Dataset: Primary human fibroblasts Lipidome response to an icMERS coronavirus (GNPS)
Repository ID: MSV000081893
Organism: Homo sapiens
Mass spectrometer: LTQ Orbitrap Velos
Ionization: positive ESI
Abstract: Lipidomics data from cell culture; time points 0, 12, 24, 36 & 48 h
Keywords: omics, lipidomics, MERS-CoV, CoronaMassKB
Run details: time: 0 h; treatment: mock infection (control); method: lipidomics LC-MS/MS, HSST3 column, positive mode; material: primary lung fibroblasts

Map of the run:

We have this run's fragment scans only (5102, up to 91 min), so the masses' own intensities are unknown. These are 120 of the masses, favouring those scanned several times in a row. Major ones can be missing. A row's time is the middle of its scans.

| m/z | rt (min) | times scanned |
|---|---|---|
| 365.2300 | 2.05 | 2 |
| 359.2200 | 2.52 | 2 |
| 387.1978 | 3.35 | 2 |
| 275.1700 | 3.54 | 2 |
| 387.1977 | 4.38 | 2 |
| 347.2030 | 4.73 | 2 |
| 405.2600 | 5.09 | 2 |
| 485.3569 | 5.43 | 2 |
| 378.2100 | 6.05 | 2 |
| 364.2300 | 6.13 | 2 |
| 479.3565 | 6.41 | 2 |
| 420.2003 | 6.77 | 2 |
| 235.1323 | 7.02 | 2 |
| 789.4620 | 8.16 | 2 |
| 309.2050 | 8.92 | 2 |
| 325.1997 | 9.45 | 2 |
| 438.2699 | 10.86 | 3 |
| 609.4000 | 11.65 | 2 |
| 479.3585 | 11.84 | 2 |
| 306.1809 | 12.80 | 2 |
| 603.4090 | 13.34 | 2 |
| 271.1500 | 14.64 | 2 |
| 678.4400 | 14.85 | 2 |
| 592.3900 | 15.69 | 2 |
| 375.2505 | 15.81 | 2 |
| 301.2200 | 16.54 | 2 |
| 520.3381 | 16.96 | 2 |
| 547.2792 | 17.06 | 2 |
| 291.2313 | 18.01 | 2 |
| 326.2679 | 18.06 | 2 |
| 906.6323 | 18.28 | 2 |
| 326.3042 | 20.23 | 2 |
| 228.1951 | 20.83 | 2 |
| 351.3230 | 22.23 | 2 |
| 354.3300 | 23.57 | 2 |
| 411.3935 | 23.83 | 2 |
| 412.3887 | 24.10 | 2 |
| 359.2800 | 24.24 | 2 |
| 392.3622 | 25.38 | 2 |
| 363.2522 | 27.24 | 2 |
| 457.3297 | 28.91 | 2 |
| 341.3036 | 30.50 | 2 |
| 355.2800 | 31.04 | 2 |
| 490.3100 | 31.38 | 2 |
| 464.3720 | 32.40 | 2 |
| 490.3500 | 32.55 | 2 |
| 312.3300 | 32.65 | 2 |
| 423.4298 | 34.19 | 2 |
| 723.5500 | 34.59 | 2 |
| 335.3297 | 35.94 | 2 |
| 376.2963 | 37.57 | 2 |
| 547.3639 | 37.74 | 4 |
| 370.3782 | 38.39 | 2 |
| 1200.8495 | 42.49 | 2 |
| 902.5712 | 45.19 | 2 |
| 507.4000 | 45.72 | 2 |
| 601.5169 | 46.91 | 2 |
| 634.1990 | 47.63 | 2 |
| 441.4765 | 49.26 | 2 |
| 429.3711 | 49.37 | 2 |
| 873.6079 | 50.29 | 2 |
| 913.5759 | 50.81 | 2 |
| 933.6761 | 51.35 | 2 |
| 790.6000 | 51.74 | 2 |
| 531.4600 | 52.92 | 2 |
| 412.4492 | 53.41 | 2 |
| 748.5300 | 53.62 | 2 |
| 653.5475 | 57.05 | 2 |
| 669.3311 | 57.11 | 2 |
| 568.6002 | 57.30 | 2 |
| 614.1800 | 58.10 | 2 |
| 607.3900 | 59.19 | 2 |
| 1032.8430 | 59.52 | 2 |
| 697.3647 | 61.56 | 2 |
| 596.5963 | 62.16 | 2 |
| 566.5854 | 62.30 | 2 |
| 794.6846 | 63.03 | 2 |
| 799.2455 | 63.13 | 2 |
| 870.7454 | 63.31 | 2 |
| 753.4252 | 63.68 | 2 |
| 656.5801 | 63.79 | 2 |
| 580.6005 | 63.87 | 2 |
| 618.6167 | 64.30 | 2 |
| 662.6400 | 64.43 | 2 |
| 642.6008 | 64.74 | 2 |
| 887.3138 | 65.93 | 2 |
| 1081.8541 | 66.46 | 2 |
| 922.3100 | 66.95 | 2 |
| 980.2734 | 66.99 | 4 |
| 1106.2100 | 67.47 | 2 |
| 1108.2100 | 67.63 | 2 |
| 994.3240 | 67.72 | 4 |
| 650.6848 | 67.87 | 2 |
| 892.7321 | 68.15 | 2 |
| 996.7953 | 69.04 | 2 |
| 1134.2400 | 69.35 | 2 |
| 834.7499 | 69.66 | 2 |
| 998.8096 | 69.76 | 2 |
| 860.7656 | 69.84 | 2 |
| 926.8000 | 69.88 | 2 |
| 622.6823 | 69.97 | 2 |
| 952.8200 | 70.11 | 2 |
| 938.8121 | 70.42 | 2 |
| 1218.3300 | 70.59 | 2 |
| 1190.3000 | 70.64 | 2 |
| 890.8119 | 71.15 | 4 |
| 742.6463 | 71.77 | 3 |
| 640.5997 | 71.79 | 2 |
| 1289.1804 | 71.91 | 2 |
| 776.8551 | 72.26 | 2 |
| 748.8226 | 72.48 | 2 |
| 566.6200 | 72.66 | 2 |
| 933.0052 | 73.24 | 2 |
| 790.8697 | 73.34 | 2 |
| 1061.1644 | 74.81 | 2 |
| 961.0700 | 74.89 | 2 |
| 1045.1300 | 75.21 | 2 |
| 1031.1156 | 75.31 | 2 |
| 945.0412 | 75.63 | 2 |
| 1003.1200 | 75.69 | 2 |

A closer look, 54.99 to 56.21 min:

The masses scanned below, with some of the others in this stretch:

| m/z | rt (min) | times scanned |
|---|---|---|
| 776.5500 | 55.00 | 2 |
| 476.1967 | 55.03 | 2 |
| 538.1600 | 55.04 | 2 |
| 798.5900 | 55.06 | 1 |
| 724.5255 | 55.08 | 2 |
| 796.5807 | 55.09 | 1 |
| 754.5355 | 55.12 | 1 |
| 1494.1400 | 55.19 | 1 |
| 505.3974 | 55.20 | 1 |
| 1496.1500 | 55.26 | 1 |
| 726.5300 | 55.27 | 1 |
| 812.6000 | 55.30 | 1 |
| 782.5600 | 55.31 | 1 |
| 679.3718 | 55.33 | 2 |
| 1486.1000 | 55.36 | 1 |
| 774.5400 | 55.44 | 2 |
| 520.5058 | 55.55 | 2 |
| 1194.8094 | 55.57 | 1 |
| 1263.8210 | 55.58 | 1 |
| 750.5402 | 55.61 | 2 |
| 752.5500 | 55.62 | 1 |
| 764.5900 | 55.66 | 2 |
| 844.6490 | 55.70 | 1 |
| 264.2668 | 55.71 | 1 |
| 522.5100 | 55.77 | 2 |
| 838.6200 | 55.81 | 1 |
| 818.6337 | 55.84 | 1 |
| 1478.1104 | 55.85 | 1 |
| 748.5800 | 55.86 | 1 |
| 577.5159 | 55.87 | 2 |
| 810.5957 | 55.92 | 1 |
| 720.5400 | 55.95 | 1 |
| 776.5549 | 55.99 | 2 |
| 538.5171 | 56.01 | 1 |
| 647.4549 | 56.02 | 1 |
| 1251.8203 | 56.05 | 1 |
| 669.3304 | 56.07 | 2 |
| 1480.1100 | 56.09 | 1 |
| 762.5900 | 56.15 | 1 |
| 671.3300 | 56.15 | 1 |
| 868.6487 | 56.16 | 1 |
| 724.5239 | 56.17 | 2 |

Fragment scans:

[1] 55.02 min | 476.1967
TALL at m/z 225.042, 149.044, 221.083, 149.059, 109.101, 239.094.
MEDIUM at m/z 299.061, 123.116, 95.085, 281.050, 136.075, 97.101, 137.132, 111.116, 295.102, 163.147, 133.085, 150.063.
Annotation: Fragments with one fitting formula: 163.147 C12H19+, 137.132 C10H17+, 123.116 C9H15+, 111.116 C8H15+, 109.101 C8H13+, 97.101 C7H13+, 95.085 C7H11+. No formula scored well. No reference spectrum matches.

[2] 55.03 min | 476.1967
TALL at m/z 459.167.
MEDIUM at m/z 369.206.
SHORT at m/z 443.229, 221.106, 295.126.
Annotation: Reads as siloxane background ion. This scan alone may not settle the call. Confidence 0.93.

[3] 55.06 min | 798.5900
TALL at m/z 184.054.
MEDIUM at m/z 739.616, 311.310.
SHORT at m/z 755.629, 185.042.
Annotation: Ion formula probably C45H83NO8P+. What was isolated is the M+2 isotope of that ion.

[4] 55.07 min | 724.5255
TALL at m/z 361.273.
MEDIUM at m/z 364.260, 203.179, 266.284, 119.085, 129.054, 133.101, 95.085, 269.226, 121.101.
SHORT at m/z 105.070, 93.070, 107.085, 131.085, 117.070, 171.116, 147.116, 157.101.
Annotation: The ion is C41H75NO7P+. Confidence 1.00. Class: Glycerophospholipids.
Peaks:
93.070 C7H9+
95.085 C7H11+
105.070 C8H9+
107.085 C8H11+
117.070 C9H9+
119.085 C9H11+
121.101 C9H13+
129.054 C6H9O3+
131.085 C10H11+
133.101 C10H13+
147.116 C11H15+
157.101 C12H13+
171.116 C13H15+
203.179 C15H23+
266.284 C18H36N+
269.226 C20H29+
361.273 C23H37O3+
364.260 C18H39NO4P+

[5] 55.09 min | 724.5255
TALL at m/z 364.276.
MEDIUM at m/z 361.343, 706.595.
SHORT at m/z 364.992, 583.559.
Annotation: Ion formula probably C41H75NO7P+. This scan alone may not settle the call. Confidence 0.74.

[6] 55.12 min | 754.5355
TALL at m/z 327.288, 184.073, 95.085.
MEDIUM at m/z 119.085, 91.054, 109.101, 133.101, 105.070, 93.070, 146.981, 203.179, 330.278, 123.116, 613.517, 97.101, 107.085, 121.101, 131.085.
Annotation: The ion is C42H77NO8P+. Confidence 1.00. Class: Glycerophospholipids.
Peaks:
91.054 C7H7+
93.070 C7H9+
95.085 C7H11+
97.101 C7H13+
105.070 C8H9+
107.085 C8H11+
109.101 C8H13+
119.085 C9H11+
121.101 C9H13+
123.116 C9H15+
131.085 C10H11+
133.101 C10H13+
184.073 C5H15NO4P+
203.179 C15H23+
327.288 C20H39O3+
330.278 C22H36NO+
613.517 C40H69O4+ (loss of C2H8NO4P)

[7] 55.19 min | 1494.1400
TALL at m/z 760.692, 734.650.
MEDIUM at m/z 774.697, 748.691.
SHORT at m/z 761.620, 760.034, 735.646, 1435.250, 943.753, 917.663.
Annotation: Ion formula probably C80H164N2NaO16P2+. Another ion of the same compound would help confirm this. Some main peaks are unassigned, so the spectrum may be mixed.

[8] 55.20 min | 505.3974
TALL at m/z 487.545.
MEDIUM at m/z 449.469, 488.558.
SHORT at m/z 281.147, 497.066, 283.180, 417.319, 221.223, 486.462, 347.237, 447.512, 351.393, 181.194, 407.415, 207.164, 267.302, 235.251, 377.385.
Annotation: Reads as siloxane background ion. This scan alone may not settle the call. Confidence 0.93.

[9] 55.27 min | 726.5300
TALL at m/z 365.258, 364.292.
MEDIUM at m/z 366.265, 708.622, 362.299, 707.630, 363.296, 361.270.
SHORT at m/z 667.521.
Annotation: Ion formula probably C41H75NO7P+. What was isolated is the M+2 isotope of that ion.

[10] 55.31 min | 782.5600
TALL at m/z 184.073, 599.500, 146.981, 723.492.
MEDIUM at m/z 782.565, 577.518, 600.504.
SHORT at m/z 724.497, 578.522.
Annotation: The ion is C42H82NNaO8P+. Confidence 0.97. Class: Glycerophospholipids.
Peaks:
146.981 C2H5NaO4P+
723.492 C39H73NaO8P+ (loss of C3H9N)
782.565 C42H82NNaO8P+ precursor

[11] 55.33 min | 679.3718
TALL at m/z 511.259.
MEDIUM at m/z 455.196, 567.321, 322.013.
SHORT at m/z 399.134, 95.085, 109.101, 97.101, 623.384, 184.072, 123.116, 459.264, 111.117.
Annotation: Fragments with one fitting formula: 109.101 C8H13+, 95.085 C7H11+. No formula scored well. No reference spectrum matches.

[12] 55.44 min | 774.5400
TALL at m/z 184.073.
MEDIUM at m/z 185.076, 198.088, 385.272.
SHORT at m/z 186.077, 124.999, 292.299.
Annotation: The ion is C45H77NO7P+. Confidence 0.99. Class: Glycerophospholipids.
Peaks:
184.073 C5H15NO4P+
198.088 C6H17NO4P+

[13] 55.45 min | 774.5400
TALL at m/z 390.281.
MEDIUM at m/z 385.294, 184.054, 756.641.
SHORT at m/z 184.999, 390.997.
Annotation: The ion is C45H77NO7P+. Confidence 0.97. Class: Glycerophospholipids. This scan alone may not settle the call.
Peaks:
184.999 C7H6O4P+
390.281 C27H36NO+

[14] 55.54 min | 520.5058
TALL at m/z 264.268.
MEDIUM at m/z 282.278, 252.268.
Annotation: [M+H-H2O]+ of Cer 18:1;O2/16:0, C34H67NO3 (rule-based lipid annotation).
Peaks:
252.268 C17H34N+
264.268 C18H34N+
282.278 C18H36NO+

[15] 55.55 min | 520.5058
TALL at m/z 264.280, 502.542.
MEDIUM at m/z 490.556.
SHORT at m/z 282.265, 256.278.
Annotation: The ion is C34H66NO2+. This scan alone may not settle the call. Some main peaks are unassigned, so the spectrum may be mixed.

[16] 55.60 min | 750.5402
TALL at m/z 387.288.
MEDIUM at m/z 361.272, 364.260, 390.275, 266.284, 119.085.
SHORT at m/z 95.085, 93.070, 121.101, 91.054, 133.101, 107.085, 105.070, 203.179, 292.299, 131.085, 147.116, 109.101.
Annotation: The ion is C43H77NO7P+. Confidence 1.00. Class: Glycerophospholipids.
Peaks:
91.054 C7H7+
93.070 C7H9+
95.085 C7H11+
105.070 C8H9+
107.085 C8H11+
109.101 C8H13+
119.085 C9H11+
121.101 C9H13+
131.085 C10H11+
133.101 C10H13+
147.116 C11H15+
203.179 C15H23+
266.284 C18H36N+
292.299 C20H38N+
361.272 C23H37O3+
364.260 C18H39NO4P+
387.288 C25H39O3+
390.275 C20H41NO4P+

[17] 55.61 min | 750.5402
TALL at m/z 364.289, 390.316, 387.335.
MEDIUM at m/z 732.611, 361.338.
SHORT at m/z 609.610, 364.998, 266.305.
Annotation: The ion is C43H77NO7P+. Confidence 0.98. Class: Glycerophospholipids. This scan alone may not settle the call.
Peaks:
390.316 C28H40N+

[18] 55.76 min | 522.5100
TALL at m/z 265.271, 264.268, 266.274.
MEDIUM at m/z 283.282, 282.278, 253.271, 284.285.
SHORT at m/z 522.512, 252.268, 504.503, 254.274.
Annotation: Ion formula probably C34H66NO2+. What was isolated is the M+2 isotope of that ion.

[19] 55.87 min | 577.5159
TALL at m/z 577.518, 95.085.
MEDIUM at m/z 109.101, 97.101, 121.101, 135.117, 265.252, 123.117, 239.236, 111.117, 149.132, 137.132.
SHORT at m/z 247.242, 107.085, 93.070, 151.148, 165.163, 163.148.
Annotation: The ion is C37H69O4+. Confidence 1.00. Class: Glycerolipids.
Peaks:
93.070 C7H9+
95.085 C7H11+
97.101 C7H13+
107.085 C8H11+
109.101 C8H13+
111.117 C8H15+
121.101 C9H13+
123.117 C9H15+
135.117 C10H15+
137.132 C10H17+
149.132 C11H17+
151.148 C11H19+
163.148 C12H19+
165.163 C12H21+
239.236 C16H31O+
247.242 C18H31+
265.252 C18H33O+
577.518 C37H69O4+ precursor

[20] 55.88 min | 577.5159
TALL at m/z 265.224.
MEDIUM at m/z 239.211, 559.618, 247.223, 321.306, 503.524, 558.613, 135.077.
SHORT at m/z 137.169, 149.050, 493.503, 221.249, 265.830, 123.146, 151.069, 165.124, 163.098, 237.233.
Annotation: The ion is C37H69O4+. This scan alone may not settle the call. Some main peaks are unassigned, so the spectrum may be mixed.

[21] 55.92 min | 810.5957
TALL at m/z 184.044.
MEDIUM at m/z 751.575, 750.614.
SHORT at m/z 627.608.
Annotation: Ion formula probably C46H85NO8P+. This scan alone may not settle the call.

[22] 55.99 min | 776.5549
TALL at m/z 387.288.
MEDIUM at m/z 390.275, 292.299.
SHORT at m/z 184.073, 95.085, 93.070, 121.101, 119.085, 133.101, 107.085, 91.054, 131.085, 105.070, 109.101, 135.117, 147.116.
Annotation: The ion is C45H79NO7P+. Confidence 1.00. Class: Glycerophospholipids.
Peaks:
91.054 C7H7+
93.070 C7H9+
95.085 C7H11+
105.070 C8H9+
107.085 C8H11+
119.085 C9H11+
121.101 C9H13+
131.085 C10H11+
133.101 C10H13+
184.073 C5H15NO4P+
292.299 C20H38N+
387.288 C25H39O3+
390.275 C20H41NO4P+

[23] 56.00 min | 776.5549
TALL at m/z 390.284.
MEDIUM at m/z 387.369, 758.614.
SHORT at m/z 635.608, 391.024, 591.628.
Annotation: The ion is C45H79NO7P+. This scan alone may not settle the call.

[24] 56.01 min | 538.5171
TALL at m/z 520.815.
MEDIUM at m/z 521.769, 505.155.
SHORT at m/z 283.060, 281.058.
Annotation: Ion formula probably C34H68NO3+. Some main peaks are unassigned, so the spectrum may be mixed.

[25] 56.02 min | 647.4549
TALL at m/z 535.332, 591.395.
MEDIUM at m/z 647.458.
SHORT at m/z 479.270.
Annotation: Likely Irgafos 168, CC(C)(C)c1ccc(OP(Oc2ccc(C(C)(C)C)cc2C(C)(C)C)Oc2ccc(C(C)(C)C)cc2C(C)(C)C)c(C(C)(C)C)c1 or a close isomer (C42H63O3P, [M+H]+). Confidence 0.72. Class: Benzene and substituted derivatives.
Ranked candidates for C42H63O3P [M+H]+:
Irgafos 168, CC(C)(C)c1ccc(OP(Oc2ccc(C(C)(C)C)cc2C(C)(C)C)Oc2ccc(C(C)(C)C)cc2C(C)(C)C)c(C(C)(C)C)c1 (41%)
other (59%)
Peaks:
479.270 C30H40O3P+ (loss of C12H24)
535.332 C34H48O3P+ (loss of C8H16)
591.395 C38H56O3P+ (loss of C4H8)
647.458 C42H64O3P+ precursor

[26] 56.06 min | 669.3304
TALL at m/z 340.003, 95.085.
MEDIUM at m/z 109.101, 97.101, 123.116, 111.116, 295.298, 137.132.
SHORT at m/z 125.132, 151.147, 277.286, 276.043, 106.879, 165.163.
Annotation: Fragments with one fitting formula: 151.147 C11H19+, 137.132 C10H17+, 125.132 C9H17+, 123.116 C9H15+, 111.116 C8H15+, 109.101 C8H13+, 97.101 C7H13+, 95.085 C7H11+. No formula scored well. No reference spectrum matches.

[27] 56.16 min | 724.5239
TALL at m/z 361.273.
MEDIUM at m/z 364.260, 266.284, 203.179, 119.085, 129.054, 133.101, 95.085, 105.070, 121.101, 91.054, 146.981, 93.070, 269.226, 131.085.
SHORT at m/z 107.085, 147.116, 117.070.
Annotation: The ion is C41H75NO7P+. Confidence 1.00. Class: Glycerophospholipids.
Peaks:
91.054 C7H7+
93.070 C7H9+
95.085 C7H11+
105.070 C8H9+
107.085 C8H11+
117.070 C9H9+
119.085 C9H11+
121.101 C9H13+
129.054 C6H9O3+
131.085 C10H11+
133.101 C10H13+
147.116 C11H15+
203.179 C15H23+
266.284 C18H36N+
269.226 C20H29+
361.273 C23H37O3+
364.260 C18H39NO4P+

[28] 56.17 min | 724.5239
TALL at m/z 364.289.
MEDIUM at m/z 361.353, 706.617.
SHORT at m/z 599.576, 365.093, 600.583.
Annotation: Probably PE 36:3, C41H76NO8P, as [M+H-H2O]+. This scan alone may not settle the call. Confidence 0.75.

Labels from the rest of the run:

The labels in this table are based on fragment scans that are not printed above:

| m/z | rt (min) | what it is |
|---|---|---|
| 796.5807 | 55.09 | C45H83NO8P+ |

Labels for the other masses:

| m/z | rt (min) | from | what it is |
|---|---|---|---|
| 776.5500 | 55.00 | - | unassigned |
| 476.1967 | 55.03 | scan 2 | probably a siloxane background ion |
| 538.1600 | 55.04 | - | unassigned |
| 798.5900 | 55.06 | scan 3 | perhaps an isotope peak of C45H83NO8P+ |
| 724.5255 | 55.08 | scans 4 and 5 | C41H75NO7P+ |
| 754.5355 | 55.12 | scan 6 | C42H77NO8P+ |
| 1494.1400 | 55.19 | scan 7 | tentatively C80H164N2NaO16P2+ (the spectrum may be mixed) |
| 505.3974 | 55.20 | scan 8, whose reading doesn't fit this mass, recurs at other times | unassigned (perhaps background, or a peak's tail) |
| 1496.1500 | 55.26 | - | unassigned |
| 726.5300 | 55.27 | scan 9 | perhaps an isotope peak of C41H75NO7P+ |
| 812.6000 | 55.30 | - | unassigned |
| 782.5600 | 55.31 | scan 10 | C42H82NNaO8P+ |
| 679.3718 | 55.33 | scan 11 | unassigned |
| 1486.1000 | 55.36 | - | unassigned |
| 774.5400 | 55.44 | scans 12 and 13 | C45H77NO7P+ |
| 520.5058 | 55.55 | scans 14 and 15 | Cer 18:1;O2/16:0, C34H67NO3 [M+H-H2O]+ |
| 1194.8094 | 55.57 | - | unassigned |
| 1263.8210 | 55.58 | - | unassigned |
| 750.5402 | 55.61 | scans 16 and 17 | C43H77NO7P+ |
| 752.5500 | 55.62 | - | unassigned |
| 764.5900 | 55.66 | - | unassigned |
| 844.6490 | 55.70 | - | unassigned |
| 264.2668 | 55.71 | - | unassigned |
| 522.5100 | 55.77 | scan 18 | perhaps an isotope peak of C34H66NO2+ |
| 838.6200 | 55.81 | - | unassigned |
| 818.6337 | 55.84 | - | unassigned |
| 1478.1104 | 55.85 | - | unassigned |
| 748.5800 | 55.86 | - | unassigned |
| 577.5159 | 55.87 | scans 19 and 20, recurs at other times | C37H69O4+ (perhaps background, or a peak's tail) |
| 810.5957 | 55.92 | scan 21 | tentatively C46H85NO8P+ |
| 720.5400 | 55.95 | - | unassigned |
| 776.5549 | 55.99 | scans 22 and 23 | C45H79NO7P+ |
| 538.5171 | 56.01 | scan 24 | tentatively C34H68NO3+ (the spectrum may be mixed) |
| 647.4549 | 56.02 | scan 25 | likely Irgafos 168 or an isomer, C42H63O3P [M+H]+, usually a lab contaminant |
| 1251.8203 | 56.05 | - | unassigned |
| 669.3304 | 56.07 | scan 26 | unassigned |
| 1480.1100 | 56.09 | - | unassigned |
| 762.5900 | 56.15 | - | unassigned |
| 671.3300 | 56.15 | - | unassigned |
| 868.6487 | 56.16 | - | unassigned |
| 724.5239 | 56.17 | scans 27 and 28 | likely PE 36:3, C41H76NO8P [M+H-H2O]+ |